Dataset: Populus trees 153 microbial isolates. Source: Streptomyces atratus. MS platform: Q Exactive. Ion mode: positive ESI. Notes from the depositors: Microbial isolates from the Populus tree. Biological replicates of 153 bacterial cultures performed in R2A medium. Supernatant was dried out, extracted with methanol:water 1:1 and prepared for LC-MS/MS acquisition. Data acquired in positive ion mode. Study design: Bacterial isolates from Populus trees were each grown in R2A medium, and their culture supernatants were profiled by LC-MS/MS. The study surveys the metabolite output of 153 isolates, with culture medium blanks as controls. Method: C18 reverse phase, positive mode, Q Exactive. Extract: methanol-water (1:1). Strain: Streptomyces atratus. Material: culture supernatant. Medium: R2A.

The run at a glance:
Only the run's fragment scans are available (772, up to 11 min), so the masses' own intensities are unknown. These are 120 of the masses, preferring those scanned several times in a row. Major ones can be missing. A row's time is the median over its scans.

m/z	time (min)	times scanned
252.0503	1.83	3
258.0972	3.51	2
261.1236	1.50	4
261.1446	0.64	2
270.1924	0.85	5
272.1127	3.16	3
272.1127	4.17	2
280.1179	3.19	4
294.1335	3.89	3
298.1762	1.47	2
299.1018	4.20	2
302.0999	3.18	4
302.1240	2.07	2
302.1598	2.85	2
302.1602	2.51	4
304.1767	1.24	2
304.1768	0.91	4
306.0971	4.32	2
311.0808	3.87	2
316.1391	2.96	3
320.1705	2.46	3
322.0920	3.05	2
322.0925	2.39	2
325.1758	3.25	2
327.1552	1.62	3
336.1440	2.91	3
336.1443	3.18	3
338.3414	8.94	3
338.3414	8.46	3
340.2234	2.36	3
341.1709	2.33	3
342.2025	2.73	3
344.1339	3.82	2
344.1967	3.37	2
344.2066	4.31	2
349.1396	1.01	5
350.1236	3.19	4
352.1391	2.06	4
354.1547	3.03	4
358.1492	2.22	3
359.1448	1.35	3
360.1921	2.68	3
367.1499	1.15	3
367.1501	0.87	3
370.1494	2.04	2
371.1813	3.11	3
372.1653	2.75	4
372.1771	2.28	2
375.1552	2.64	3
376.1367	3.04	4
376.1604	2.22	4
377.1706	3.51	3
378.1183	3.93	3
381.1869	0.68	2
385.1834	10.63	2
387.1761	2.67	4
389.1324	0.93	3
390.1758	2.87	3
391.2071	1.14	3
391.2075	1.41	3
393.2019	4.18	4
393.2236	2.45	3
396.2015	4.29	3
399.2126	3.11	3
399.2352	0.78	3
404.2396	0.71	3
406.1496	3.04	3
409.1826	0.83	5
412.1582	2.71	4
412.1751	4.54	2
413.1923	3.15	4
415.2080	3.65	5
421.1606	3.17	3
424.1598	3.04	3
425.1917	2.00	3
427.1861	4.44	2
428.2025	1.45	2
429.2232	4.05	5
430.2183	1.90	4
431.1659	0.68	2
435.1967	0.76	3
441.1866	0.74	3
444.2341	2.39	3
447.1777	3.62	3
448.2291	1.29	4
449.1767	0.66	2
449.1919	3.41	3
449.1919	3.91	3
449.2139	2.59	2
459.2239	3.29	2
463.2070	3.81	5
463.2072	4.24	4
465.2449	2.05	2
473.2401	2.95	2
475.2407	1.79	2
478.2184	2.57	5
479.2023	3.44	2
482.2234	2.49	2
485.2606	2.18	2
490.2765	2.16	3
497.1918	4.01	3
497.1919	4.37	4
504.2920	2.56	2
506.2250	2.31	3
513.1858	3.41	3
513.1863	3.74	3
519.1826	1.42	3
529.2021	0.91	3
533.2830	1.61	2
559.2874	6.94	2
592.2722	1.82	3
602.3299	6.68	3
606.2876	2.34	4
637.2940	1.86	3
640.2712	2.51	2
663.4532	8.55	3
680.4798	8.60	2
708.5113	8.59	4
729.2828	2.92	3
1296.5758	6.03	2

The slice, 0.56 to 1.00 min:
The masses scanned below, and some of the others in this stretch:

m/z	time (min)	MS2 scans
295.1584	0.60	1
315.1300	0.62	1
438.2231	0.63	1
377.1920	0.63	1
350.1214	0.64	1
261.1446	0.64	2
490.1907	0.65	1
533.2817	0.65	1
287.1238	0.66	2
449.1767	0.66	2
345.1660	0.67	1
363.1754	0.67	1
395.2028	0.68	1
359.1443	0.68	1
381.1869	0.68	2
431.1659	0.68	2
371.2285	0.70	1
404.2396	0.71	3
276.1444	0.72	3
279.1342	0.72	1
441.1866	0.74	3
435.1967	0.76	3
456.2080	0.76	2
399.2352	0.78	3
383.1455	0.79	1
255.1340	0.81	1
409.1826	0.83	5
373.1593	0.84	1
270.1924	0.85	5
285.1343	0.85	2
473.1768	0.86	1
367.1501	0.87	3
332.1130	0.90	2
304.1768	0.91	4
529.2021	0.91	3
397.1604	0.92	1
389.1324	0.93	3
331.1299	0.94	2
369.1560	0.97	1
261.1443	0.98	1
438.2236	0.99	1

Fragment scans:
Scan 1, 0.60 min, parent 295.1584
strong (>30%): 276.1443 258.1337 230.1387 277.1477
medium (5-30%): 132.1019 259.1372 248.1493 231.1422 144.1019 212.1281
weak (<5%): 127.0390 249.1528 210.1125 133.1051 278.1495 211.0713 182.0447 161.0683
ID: Likely formula C12H23NO7 ([M+H]+, ion C12H24NO7+). (p = 0.92) Class: Carboxylic acids and derivatives. What was isolated is the M+1 isotope of that ion.

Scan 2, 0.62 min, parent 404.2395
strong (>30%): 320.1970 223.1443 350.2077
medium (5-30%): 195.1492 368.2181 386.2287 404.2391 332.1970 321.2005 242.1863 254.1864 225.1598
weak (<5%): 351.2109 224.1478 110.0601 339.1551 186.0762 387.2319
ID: Likely formula C18H33N3O7 ([M+H]+, ion C18H34N3O7+). (p = 0.81).
Peak formulas, by exact mass:
- 404.2391 C18H34N3O7+ (precursor)
- 386.2287 C18H32N3O6+ loss of H2O
- 368.2181 C18H30N3O5+ loss of 2 H2O
- 350.2077 C18H28N3O4+ loss of 3 H2O
- 332.1970 C18H26N3O3+
- 320.1970 C17H26N3O3+
- 254.1864 C13H24N3O2+
- 242.1863 C12H24N3O2+
- 225.1598 C12H21N2O2+
- 223.1443 C12H19N2O2+
- 195.1492 C11H19N2O+

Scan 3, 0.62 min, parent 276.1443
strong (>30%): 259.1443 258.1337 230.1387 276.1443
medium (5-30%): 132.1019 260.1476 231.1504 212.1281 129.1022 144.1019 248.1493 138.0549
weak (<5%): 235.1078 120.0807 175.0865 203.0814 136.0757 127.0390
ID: Tentative composition C12H22NO6+. This scan alone may not settle the call.

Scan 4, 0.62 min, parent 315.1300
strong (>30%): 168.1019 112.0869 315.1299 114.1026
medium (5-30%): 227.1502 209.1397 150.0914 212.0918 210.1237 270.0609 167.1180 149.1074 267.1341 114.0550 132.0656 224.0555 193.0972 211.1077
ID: Candidate ion formulas, none certain: C12H19N4O6+, score 0.53. The first would be C12H18N4O6 as [M+H]+. Under C12H19N4O6+: fragments: 227.1502 C10H19N4O2+, 224.0555 C10H10NO5+, 212.0918 C10H14NO4+, 211.1077 C10H15N2O3+, 210.1237 C10H16N3O2+, 209.1397 C10H17N4O+, 193.0972 C10H13N2O2+, 168.1019 C9H14NO2+, 167.1180 C9H15N2O+, 150.0914 C9H12NO+, 149.1074 C9H13N2+, 132.0656 C5H10NO3+, 114.1026 C5H12N3+, 114.0550 C5H8NO2+, 112.0869 C5H10N3+. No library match.

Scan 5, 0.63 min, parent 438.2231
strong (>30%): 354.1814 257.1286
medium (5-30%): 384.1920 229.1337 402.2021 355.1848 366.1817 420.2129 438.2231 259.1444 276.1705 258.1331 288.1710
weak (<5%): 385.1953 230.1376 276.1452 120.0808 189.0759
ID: Likely formula C21H31N3O7 ([M+H]+, ion C21H32N3O7+). (p = 0.75).
Peak formulas, by exact mass:
- 438.2231 C21H32N3O7+ (precursor)
- 420.2129 C21H30N3O6+ loss of H2O
- 402.2021 C21H28N3O5+ loss of 2 H2O
- 384.1920 C21H26N3O4+ loss of 3 H2O
- 366.1817 C21H24N3O3+
- 354.1814 C20H24N3O3+
- 288.1710 C16H22N3O2+
- 276.1705 C15H22N3O2+
- 259.1444 C15H19N2O2+
- 257.1286 C15H17N2O2+
- 229.1337 C14H17N2O+

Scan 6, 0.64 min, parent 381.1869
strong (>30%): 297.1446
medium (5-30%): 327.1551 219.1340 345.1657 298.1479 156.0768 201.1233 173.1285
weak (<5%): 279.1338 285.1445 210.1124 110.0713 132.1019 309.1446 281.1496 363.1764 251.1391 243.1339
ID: Likely formula C15H28N2O9 ([M+H]+, ion C15H29N2O9+). (p = 0.87).
Peak formulas, by exact mass:
- 345.1657 C15H25N2O7+ loss of 2 H2O
- 327.1551 C15H23N2O6+ loss of 3 H2O
- 297.1446 C14H21N2O5+
- 285.1445 C13H21N2O5+
- 279.1338 C14H19N2O4+
- 219.1340 C9H19N2O4+
- 201.1233 C9H17N2O3+
- 173.1285 C8H17N2O2+

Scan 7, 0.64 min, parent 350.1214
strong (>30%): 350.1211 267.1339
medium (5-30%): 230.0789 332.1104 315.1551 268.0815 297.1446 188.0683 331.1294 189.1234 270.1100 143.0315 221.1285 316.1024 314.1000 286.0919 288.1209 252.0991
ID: Composition C15H21NNaO7+; not identified further.

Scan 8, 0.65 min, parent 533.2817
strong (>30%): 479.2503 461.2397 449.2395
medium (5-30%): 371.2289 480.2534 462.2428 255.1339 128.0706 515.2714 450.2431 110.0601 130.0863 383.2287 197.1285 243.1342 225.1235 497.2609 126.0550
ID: Neutral losses: H2O to 515.2714, 3 H2O to 479.2503, C6H10O5 to 371.2289. Low-mass fragments fit 130.0863 C6H12NO2+, 128.0706 C6H10NO2+, 126.0550 C6H8NO2+, 110.0601 C6H8NO+. No formula scored well. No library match.

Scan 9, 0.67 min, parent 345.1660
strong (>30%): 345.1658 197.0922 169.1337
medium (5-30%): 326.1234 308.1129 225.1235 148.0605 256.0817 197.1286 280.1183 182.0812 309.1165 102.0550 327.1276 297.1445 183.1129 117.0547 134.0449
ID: Likely formula C15H24N2O7 ([M+H]+, ion C15H25N2O7+). (p = 0.87).
Peak formulas, by exact mass:
- 345.1658 C15H25N2O7+ (precursor)
- 297.1445 C14H21N2O5+ loss of CH4O2
- 280.1183 C14H18NO5+
- 256.0817 C11H14NO6+ loss of C4H11NO
- 225.1235 C11H17N2O3+
- 197.1286 C10H17N2O2+
- 197.0922 C9H13N2O3+
- 183.1129 C9H15N2O2+
- 182.0812 C9H12NO3+
- 169.1337 C9H17N2O+
- 148.0605 C5H10NO4+
- 134.0449 C4H8NO4+
- 117.0547 C5H9O3+
- 102.0550 C4H8NO2+

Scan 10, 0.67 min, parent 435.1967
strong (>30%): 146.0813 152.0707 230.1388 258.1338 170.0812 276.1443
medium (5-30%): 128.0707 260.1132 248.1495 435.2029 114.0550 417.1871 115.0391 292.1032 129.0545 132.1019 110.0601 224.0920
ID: Likely formula C18H30N2O10 ([M+H]+, ion C18H31N2O10+). This scan alone may not settle the call. (p = 0.72).
Peak formulas, by exact mass:
- 435.2029 C18H31N2O10+ (precursor)
- 417.1871 C18H29N2O9+ loss of H2O
- 292.1032 C11H18NO8+
- 276.1443 C12H22NO6+
- 260.1132 C11H18NO6+
- 258.1338 C12H20NO5+
- 248.1495 C11H22NO5+
- 230.1388 C11H20NO4+
- 224.0920 C11H14NO4+
- 170.0812 C8H12NO3+
- 152.0707 C8H10NO2+
- 146.0813 C6H12NO3+
- 132.1019 C6H14NO2+
- 129.0545 C6H9O3+
- 128.0707 C6H10NO2+
- 115.0391 C5H7O3+
- 114.0550 C5H8NO2+
- 110.0601 C6H8NO+

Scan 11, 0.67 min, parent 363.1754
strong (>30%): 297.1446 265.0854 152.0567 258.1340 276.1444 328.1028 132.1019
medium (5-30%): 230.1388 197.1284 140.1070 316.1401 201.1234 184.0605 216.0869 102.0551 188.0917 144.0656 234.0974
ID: Tentative composition C15H27N2O8+. (p = 0.56).
Peak formulas, by exact mass:
- 316.1401 C14H22NO7+ loss of CH5NO
- 297.1446 C14H21N2O5+
- 276.1444 C12H22NO6+ loss of C3H5NO2
- 258.1340 C12H20NO5+
- 234.0974 C9H16NO6+
- 230.1388 C11H20NO4+
- 216.0869 C9H14NO5+
- 201.1234 C9H17N2O3+
- 197.1284 C10H17N2O2+
- 188.0917 C8H14NO4+
- 184.0605 C8H10NO4+
- 144.0656 C6H10NO3+
- 140.1070 C8H14NO+
- 132.1019 C6H14NO2+
- 102.0551 C4H8NO2+

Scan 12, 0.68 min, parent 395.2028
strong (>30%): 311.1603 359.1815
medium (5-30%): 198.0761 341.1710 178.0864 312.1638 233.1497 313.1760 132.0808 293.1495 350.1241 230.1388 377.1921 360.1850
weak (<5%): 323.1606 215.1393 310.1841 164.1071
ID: Tentative composition C16H31N2O9+. (p = 0.65).
Peak formulas, by exact mass:
- 377.1921 C16H29N2O8+ loss of H2O
- 359.1815 C16H27N2O7+ loss of 2 H2O
- 341.1710 C16H25N2O6+ loss of 3 H2O
- 323.1606 C16H23N2O5+
- 313.1760 C15H25N2O5+
- 311.1603 C15H23N2O5+
- 293.1495 C15H21N2O4+
- 233.1497 C10H21N2O4+
- 230.1388 C11H20NO4+
- 215.1393 C10H19N2O3+
- 198.0761 C9H12NO4+
- 178.0864 C10H12NO2+
- 132.0808 C9H10N+

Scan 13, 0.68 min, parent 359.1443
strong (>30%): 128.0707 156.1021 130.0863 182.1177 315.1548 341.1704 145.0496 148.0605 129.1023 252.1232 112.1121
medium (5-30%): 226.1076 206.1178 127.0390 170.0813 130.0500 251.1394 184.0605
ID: Neutral losses: CO2 to 315.1548. Low-mass fragments fit 170.0813 C8H12NO3+, 156.1021 C8H14NO2+, 145.0496 C6H9O4+, 130.0863 C6H12NO2+, 130.0500 C5H8NO3+, 129.1023 C6H13N2O+, 128.0707 C6H10NO2+, 127.0390 C6H7O3+, 112.1121 C7H14N+. Candidate ion formulas, none certain: C15H23N2O8+, score 0.20. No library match.

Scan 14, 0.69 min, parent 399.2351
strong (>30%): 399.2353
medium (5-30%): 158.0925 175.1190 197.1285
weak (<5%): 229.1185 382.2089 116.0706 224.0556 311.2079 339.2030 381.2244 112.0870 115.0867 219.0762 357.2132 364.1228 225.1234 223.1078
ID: Tentatively CC(C)CC(NC(=O)C1CCC(=O)N1)C(=O)NC(CCCN=C(N)N)C(=O)O or a related isomer (C17H30N6O5, [M+H]+). (p = 0.51).
Peak formulas, by exact mass:
- 399.2353 C17H31N6O5+ (precursor)
- 382.2089 C17H28N5O5+ loss of NH3
- 381.2244 C17H29N6O4+ loss of H2O
- 357.2132 C16H29N4O5+ loss of CH2N2
- 339.2030 C16H27N4O4+ loss of CH4N2O
- 311.2079 C15H27N4O3+ loss of C2H4N2O2
- 229.1185 C10H17N2O4+
- 225.1234 C11H17N2O3+
- 224.0556 C10H10NO5+
- 223.1078 C11H15N2O3+
- 219.0762 C11H11N2O3+
- 197.1285 C10H17N2O2+
- 175.1190 C6H15N4O2+
- 158.0925 C6H12N3O2+
- 116.0706 C5H10NO2+
- 115.0867 C5H11N2O+
- 112.0870 C5H10N3+
Possible structures for C17H30N6O5 [M+H]+ (probability):
- CC(C)CC(NC(=O)C1CCC(=O)N1)C(=O)NC(CCCN=C(N)N)C(=O)O 14%
- none of these 86%

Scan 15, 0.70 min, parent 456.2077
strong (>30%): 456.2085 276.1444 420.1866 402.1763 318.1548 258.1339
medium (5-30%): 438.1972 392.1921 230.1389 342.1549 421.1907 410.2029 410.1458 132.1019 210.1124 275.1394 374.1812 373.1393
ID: Likely formula C18H33NO12 ([M+H]+, ion C18H34NO12+). (p = 0.80).
Peak formulas, by exact mass:
- 456.2085 C18H34NO12+ (precursor)
- 438.1972 C18H32NO11+ loss of H2O
- 420.1866 C18H30NO10+ loss of 2 H2O
- 410.2029 C17H32NO10+ loss of CH2O2
- 402.1763 C18H28NO9+ loss of 3 H2O
- 392.1921 C17H30NO9+ loss of CH2O2 + H2O
- 374.1812 C17H28NO8+
- 342.1549 C16H24NO7+
- 318.1548 C14H24NO7+
- 276.1444 C12H22NO6+
- 258.1339 C12H20NO5+
- 230.1389 C11H20NO4+
- 210.1124 C11H16NO3+
- 132.1019 C6H14NO2+
Possible structures for C18H33NO12 [M+H]+ (probability):
- CC(C)CC(NCC1(O)OCC(O)C(OC2OC(CO)C(O)C(O)C2O)C1O)C(=O)O 8%
- CCC(C)C(C(=O)O)N(CC1(O)OCC(O)C(O)C1O)CC1(O)OCC(O)C(O)C1O (in silico) 4%
- none of these 88%

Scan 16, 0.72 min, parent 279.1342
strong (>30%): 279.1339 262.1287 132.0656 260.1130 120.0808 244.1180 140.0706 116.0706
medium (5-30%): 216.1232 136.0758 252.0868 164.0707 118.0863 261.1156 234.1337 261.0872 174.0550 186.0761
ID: Likely formula C14H18N2O4 ([M+H]+, ion C14H19N2O4+). (p = 0.99).
Peak formulas, by exact mass:
- 279.1339 C14H19N2O4+ (precursor)
- 186.0761 C8H12NO4+ loss of C6H7N
- 174.0550 C10H8NO2+
- 164.0707 C9H10NO2+
- 140.0706 C7H10NO2+
- 136.0758 C8H10NO+
- 132.0656 C5H10NO3+
- 120.0808 C8H10N+
- 118.0863 C5H12NO2+
- 116.0706 C5H10NO2+

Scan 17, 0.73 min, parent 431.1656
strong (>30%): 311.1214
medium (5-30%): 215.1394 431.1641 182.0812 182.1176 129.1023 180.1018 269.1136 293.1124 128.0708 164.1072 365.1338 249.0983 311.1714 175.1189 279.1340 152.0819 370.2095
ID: Likely formula C18H26N2O10 ([M+H]+, ion C18H27N2O10+). This scan alone may not settle the call. (p = 0.90).
Peak formulas, by exact mass:
- 431.1641 C18H27N2O10+ (precursor)
- 365.1338 C17H21N2O7+
- 293.1124 C14H17N2O5+
- 279.1340 C14H19N2O4+
- 269.1136 C12H17N2O5+
- 215.1394 C10H19N2O3+
- 182.1176 C10H16NO2+
- 182.0812 C9H12NO3+
- 180.1018 C10H14NO2+
- 164.1072 C10H14NO+
- 129.1023 C6H13N2O+
- 128.0708 C6H10NO2+

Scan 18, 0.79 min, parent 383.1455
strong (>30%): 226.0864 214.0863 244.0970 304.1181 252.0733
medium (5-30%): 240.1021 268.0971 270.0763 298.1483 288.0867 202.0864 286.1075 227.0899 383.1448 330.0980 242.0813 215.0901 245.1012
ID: Likely formula C17H22N2O8 ([M+H]+, ion C17H23N2O8+). This scan alone may not settle the call. (p = 0.74).
Peak formulas, by exact mass:
- 383.1448 C17H23N2O8+ (precursor)
- 330.0980 C17H16NO6+ loss of 2 H2O + NH3
- 304.1181 C16H18NO5+ loss of CH5NO3
- 288.0867 C15H14NO5+
- 286.1075 C16H16NO4+
- 270.0763 C15H12NO4+
- 268.0971 C16H14NO3+
- 252.0733 C11H12N2O5+•
- 244.0970 C14H14NO3+
- 242.0813 C14H12NO3+
- 240.1021 C15H14NO2+
- 226.0864 C14H12NO2+
- 214.0863 C13H12NO2+
- 202.0864 C12H12NO2+

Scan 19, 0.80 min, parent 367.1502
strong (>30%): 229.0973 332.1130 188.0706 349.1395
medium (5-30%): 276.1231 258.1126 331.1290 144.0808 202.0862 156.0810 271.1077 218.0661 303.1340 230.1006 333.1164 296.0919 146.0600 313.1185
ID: Likely 1-beta-D-Glucopyranosyl-L-tryptophan, NC(Cc1cn(C2OC(CO)C(O)C(O)C2O)c2ccccc12)C(=O)O or a close isomer (C17H22N2O7, [M+H]+). (p = 0.84).
Peak formulas, by exact mass:
- 349.1395 C17H21N2O6+ loss of H2O
- 332.1130 C17H18NO6+ loss of H2O + NH3
- 331.1290 C17H19N2O5+ loss of 2 H2O
- 313.1185 C17H17N2O4+ loss of 3 H2O
- 303.1340 C16H19N2O4+ loss of CH2O2 + H2O
- 296.0919 C17H14NO4+
- 276.1231 C15H18NO4+ loss of C2H5NO3
- 271.1077 C15H15N2O3+
- 258.1126 C15H16NO3+
- 229.0973 C13H13N2O2+
- 218.0661 C8H12NO6+
- 202.0862 C12H12NO2+
- 188.0706 C11H10NO2+
- 156.0810 C11H10N+
- 146.0600 C9H8NO+
- 144.0808 C10H10N+

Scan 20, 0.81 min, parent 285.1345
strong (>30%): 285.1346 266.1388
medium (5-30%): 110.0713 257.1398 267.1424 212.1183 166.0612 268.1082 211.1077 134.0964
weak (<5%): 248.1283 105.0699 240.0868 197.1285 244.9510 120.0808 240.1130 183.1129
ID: Tentative composition C15H17N4O2+. (p = 0.70).
Peak formulas, by exact mass:
- 285.1346 C15H17N4O2+ (precursor)
- 268.1082 C15H14N3O2+ loss of NH3
- 257.1398 C14H17N4O+ loss of CO
- 240.1130 C14H14N3O+ loss of CH3NO
- 212.1183 C13H14N3+ loss of C2H3NO2
- 166.0612 C7H8N3O2+
- 134.0964 C9H12N+
- 120.0808 C8H10N+
- 110.0713 C5H8N3+
- 105.0699 C8H9+
Possible structures for C15H16N4O2 [M+H]+ (probability):
- CYCLO(-HIS-PHE), O=C1NC(Cc2cnc[nH]2)C(=O)NC1Cc1ccccc1 34%
- none of these 66%

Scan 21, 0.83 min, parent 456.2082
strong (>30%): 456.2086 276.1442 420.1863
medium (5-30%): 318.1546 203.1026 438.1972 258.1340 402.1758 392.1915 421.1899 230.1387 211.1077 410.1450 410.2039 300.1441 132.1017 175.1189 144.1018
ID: Likely formula C18H33NO12 ([M+H]+, ion C18H34NO12+). This scan alone may not settle the call. (p = 0.91).
Peak formulas, by exact mass:
- 456.2086 C18H34NO12+ (precursor)
- 438.1972 C18H32NO11+ loss of H2O
- 420.1863 C18H30NO10+ loss of 2 H2O
- 410.2039 C17H32NO10+ loss of CH2O2
- 402.1758 C18H28NO9+ loss of 3 H2O
- 392.1915 C17H30NO9+ loss of CH2O2 + H2O
- 318.1546 C14H24NO7+
- 276.1442 C12H22NO6+
- 258.1340 C12H20NO5+
- 230.1387 C11H20NO4+
- 144.1018 C7H14NO2+
- 132.1017 C6H14NO2+

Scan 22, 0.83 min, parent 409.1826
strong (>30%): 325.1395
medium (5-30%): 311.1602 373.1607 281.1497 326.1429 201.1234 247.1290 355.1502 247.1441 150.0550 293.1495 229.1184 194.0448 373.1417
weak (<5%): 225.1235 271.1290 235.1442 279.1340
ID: Likely formula C16H28N2O10 ([M+H]+, ion C16H29N2O10+). (p = 0.75).
Peak formulas, by exact mass:
- 373.1607 C16H25N2O8+ loss of 2 H2O
- 355.1502 C16H23N2O7+ loss of 3 H2O
- 325.1395 C15H21N2O6+
- 311.1602 C15H23N2O5+
- 293.1495 C15H21N2O4+
- 281.1497 C14H21N2O4+
- 271.1290 C12H19N2O5+
- 247.1441 C14H19N2O2+
- 247.1290 C10H19N2O5+
- 235.1442 C13H19N2O2+
- 229.1184 C10H17N2O4+
- 225.1235 C11H17N2O3+
- 201.1234 C9H17N2O3+
- 194.0448 C9H8NO4+
- 150.0550 C8H8NO2+

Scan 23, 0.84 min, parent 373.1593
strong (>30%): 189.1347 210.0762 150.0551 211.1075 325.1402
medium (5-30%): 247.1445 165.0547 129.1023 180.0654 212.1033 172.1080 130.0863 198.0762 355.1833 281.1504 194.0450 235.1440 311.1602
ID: Neutral losses: C6H10O5 to 211.1075. Low-mass fragments fit 172.1080 C7H14N3O2+, 130.0863 C6H12NO2+, 129.1023 C6H13N2O+. Candidate ion formulas, none certain: C15H22N6NaO4+, score 0.14. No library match.

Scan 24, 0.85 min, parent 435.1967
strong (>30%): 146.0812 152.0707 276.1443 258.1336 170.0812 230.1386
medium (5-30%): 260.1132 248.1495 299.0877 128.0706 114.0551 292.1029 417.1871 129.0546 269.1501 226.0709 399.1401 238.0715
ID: Likely formula C18H30N2O10 ([M+H]+, ion C18H31N2O10+). This scan alone may not settle the call. (p = 0.77).
Peak formulas, by exact mass:
- 417.1871 C18H29N2O9+ loss of H2O
- 292.1029 C11H18NO8+
- 276.1443 C12H22NO6+
- 269.1501 C13H21N2O4+
- 260.1132 C11H18NO6+
- 258.1336 C12H20NO5+
- 248.1495 C11H22NO5+
- 238.0715 C11H12NO5+
- 230.1386 C11H20NO4+
- 226.0709 C10H12NO5+
- 170.0812 C8H12NO3+
- 152.0707 C8H10NO2+
- 146.0812 C6H12NO3+
- 129.0546 C6H9O3+
- 128.0706 C6H10NO2+
- 114.0551 C5H8NO2+

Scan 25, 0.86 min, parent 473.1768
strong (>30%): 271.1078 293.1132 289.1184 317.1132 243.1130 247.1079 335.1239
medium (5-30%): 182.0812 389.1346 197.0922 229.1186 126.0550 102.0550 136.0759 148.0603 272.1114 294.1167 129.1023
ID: Likely formula C20H28N2O11 ([M+H]+, ion C20H29N2O11+). (p = 0.89).
Peak formulas, by exact mass:
- 389.1346 C19H21N2O7+
- 335.1239 C16H19N2O6+
- 293.1132 C14H17N2O5+
- 289.1184 C15H17N2O4+
- 247.1079 C13H15N2O3+
- 243.1130 C14H15N2O2+
- 229.1186 C10H17N2O4+
- 197.0922 C9H13N2O3+
- 182.0812 C9H12NO3+
- 148.0603 C5H10NO4+
- 136.0759 C8H10NO+
- 129.1023 C6H13N2O+
- 126.0550 C6H8NO2+
- 102.0550 C4H8NO2+

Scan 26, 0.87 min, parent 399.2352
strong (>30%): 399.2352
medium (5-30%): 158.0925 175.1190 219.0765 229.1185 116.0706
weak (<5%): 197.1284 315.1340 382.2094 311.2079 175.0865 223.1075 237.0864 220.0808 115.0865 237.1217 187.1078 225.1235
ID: Tentatively CC(C)CC(NC(=O)C1CCC(=O)N1)C(=O)NC(CCCN=C(N)N)C(=O)O or a related isomer (C17H30N6O5, [M+H]+). (p = 0.51).
Peak formulas, by exact mass:
- 399.2352 C17H31N6O5+ (precursor)
- 382.2094 C17H28N5O5+ loss of NH3
- 311.2079 C15H27N4O3+ loss of C2H4N2O2
- 237.1217 C10H15N5O2+•
- 237.0864 C11H13N2O4+
- 229.1185 C10H17N2O4+
- 225.1235 C11H17N2O3+
- 223.1075 C11H15N2O3+
- 219.0765 C11H11N2O3+
- 197.1284 C10H17N2O2+
- 187.1078 C8H15N2O3+
- 175.1190 C6H15N4O2+
- 175.0865 C10H11N2O+
- 158.0925 C6H12N3O2+
- 116.0706 C5H10NO2+
- 115.0865 C5H11N2O+
Possible structures for C17H30N6O5 [M+H]+ (probability):
- CC(C)CC(NC(=O)C1CCC(=O)N1)C(=O)NC(CCCN=C(N)N)C(=O)O 14%
- none of these 86%

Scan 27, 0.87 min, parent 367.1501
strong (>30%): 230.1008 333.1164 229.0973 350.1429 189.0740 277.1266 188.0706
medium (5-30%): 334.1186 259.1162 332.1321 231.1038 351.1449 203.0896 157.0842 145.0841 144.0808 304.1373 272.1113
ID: Tentative composition C17H23N2O7+. This ion alone may not settle the call.

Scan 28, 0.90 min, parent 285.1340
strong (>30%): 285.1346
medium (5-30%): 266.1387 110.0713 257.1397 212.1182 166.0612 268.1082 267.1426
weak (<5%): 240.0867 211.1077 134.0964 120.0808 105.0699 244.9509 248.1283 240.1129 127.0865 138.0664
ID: Tentative composition C15H17N4O2+. (p = 0.70).
Peak formulas, by exact mass:
- 285.1346 C15H17N4O2+ (precursor)
- 268.1082 C15H14N3O2+ loss of NH3
- 257.1397 C14H17N4O+ loss of CO
- 240.1129 C14H14N3O+ loss of CH3NO
- 212.1182 C13H14N3+ loss of C2H3NO2
- 166.0612 C7H8N3O2+
- 138.0664 C6H8N3O+
- 134.0964 C9H12N+
- 127.0865 C6H11N2O+
- 120.0808 C8H10N+
- 110.0713 C5H8N3+
- 105.0699 C8H9+
Possible structures for C15H16N4O2 [M+H]+ (probability):
- CYCLO(-HIS-PHE), O=C1NC(Cc2cnc[nH]2)C(=O)NC1Cc1ccccc1 34%
- none of these 66%

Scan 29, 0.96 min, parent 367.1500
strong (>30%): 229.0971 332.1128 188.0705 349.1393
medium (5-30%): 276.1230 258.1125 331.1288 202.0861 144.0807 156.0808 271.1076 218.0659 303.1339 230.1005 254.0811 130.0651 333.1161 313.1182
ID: Likely 1-beta-D-Glucopyranosyl-L-tryptophan, NC(Cc1cn(C2OC(CO)C(O)C(O)C2O)c2ccccc12)C(=O)O or a close isomer (C17H22N2O7, [M+H]+). (p = 0.84).
Peak formulas, by exact mass:
- 349.1393 C17H21N2O6+ loss of H2O
- 332.1128 C17H18NO6+ loss of H2O + NH3
- 331.1288 C17H19N2O5+ loss of 2 H2O
- 313.1182 C17H17N2O4+ loss of 3 H2O
- 303.1339 C16H19N2O4+ loss of CH2O2 + H2O
- 276.1230 C15H18NO4+ loss of C2H5NO3
- 271.1076 C15H15N2O3+
- 258.1125 C15H16NO3+
- 254.0811 C15H12NO3+
- 229.0971 C13H13N2O2+
- 218.0659 C8H12NO6+
- 202.0861 C12H12NO2+
- 188.0705 C11H10NO2+
- 156.0808 C11H10N+
- 144.0807 C10H10N+
- 130.0651 C9H8N+

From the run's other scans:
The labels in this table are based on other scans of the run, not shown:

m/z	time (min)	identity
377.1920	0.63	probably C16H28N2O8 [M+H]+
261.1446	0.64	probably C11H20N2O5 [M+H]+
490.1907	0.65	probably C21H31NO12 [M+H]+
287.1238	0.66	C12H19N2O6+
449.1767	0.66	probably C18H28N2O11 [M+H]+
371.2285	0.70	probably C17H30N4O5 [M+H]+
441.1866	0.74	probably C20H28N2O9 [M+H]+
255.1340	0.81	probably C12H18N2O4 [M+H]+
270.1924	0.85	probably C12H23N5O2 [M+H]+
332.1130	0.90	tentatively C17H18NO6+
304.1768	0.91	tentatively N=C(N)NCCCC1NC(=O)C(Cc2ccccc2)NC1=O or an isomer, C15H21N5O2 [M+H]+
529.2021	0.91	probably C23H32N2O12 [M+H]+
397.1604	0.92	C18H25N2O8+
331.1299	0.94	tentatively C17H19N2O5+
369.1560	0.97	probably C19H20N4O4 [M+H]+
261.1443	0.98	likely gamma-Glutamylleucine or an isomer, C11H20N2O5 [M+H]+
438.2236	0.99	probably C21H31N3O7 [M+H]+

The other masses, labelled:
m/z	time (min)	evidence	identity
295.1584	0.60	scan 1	perhaps an isotope peak of C12H24NO7+
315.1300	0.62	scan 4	no label
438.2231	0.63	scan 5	probably C21H31N3O7 [M+H]+
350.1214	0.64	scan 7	probably C15H21NNaO7+
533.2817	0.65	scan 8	no label
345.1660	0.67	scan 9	probably C15H24N2O7 [M+H]+
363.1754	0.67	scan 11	tentatively C15H27N2O8+
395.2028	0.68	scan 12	tentatively C16H31N2O9+
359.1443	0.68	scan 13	no label
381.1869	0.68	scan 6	probably C15H28N2O9 [M+H]+
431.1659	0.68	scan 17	probably C18H26N2O10 [M+H]+
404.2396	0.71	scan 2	probably C18H33N3O7 [M+H]+
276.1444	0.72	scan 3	tentatively C12H22NO6+
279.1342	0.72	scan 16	probably C14H18N2O4 [M+H]+
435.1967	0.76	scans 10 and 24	probably C18H30N2O10 [M+H]+
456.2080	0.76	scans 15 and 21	probably C18H33NO12 [M+H]+
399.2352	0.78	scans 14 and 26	tentatively CC(C)CC(NC(=O)C1CCC(=O)N1)C(=O)NC(CCCN=C(N)N)C(=O)O or an isomer, C17H30N6O5 [M+H]+
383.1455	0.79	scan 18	probably C17H22N2O8 [M+H]+
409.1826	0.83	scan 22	probably C16H28N2O10 [M+H]+
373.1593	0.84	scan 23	no label
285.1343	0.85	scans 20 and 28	tentatively C15H17N4O2+
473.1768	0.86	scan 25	probably C20H28N2O11 [M+H]+
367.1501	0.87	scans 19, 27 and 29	likely 1-beta-D-Glucopyranosyl-L-tryptophan or an isomer, C17H22N2O7 [M+H]+
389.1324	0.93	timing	probably [M+Na]+ of the molecule that gives 367.1501 (likely 1-beta-D-Glucopyranosyl-L-tryptophan or an isomer)

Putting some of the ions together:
- At 0.87 min, 2 masses probably come from one molecule, likely 1-beta-D-Glucopyranosyl-L-tryptophan or an isomer (C17H22N2O7): 367.1501 [M+H]+ and 389.1324 [M+Na]+.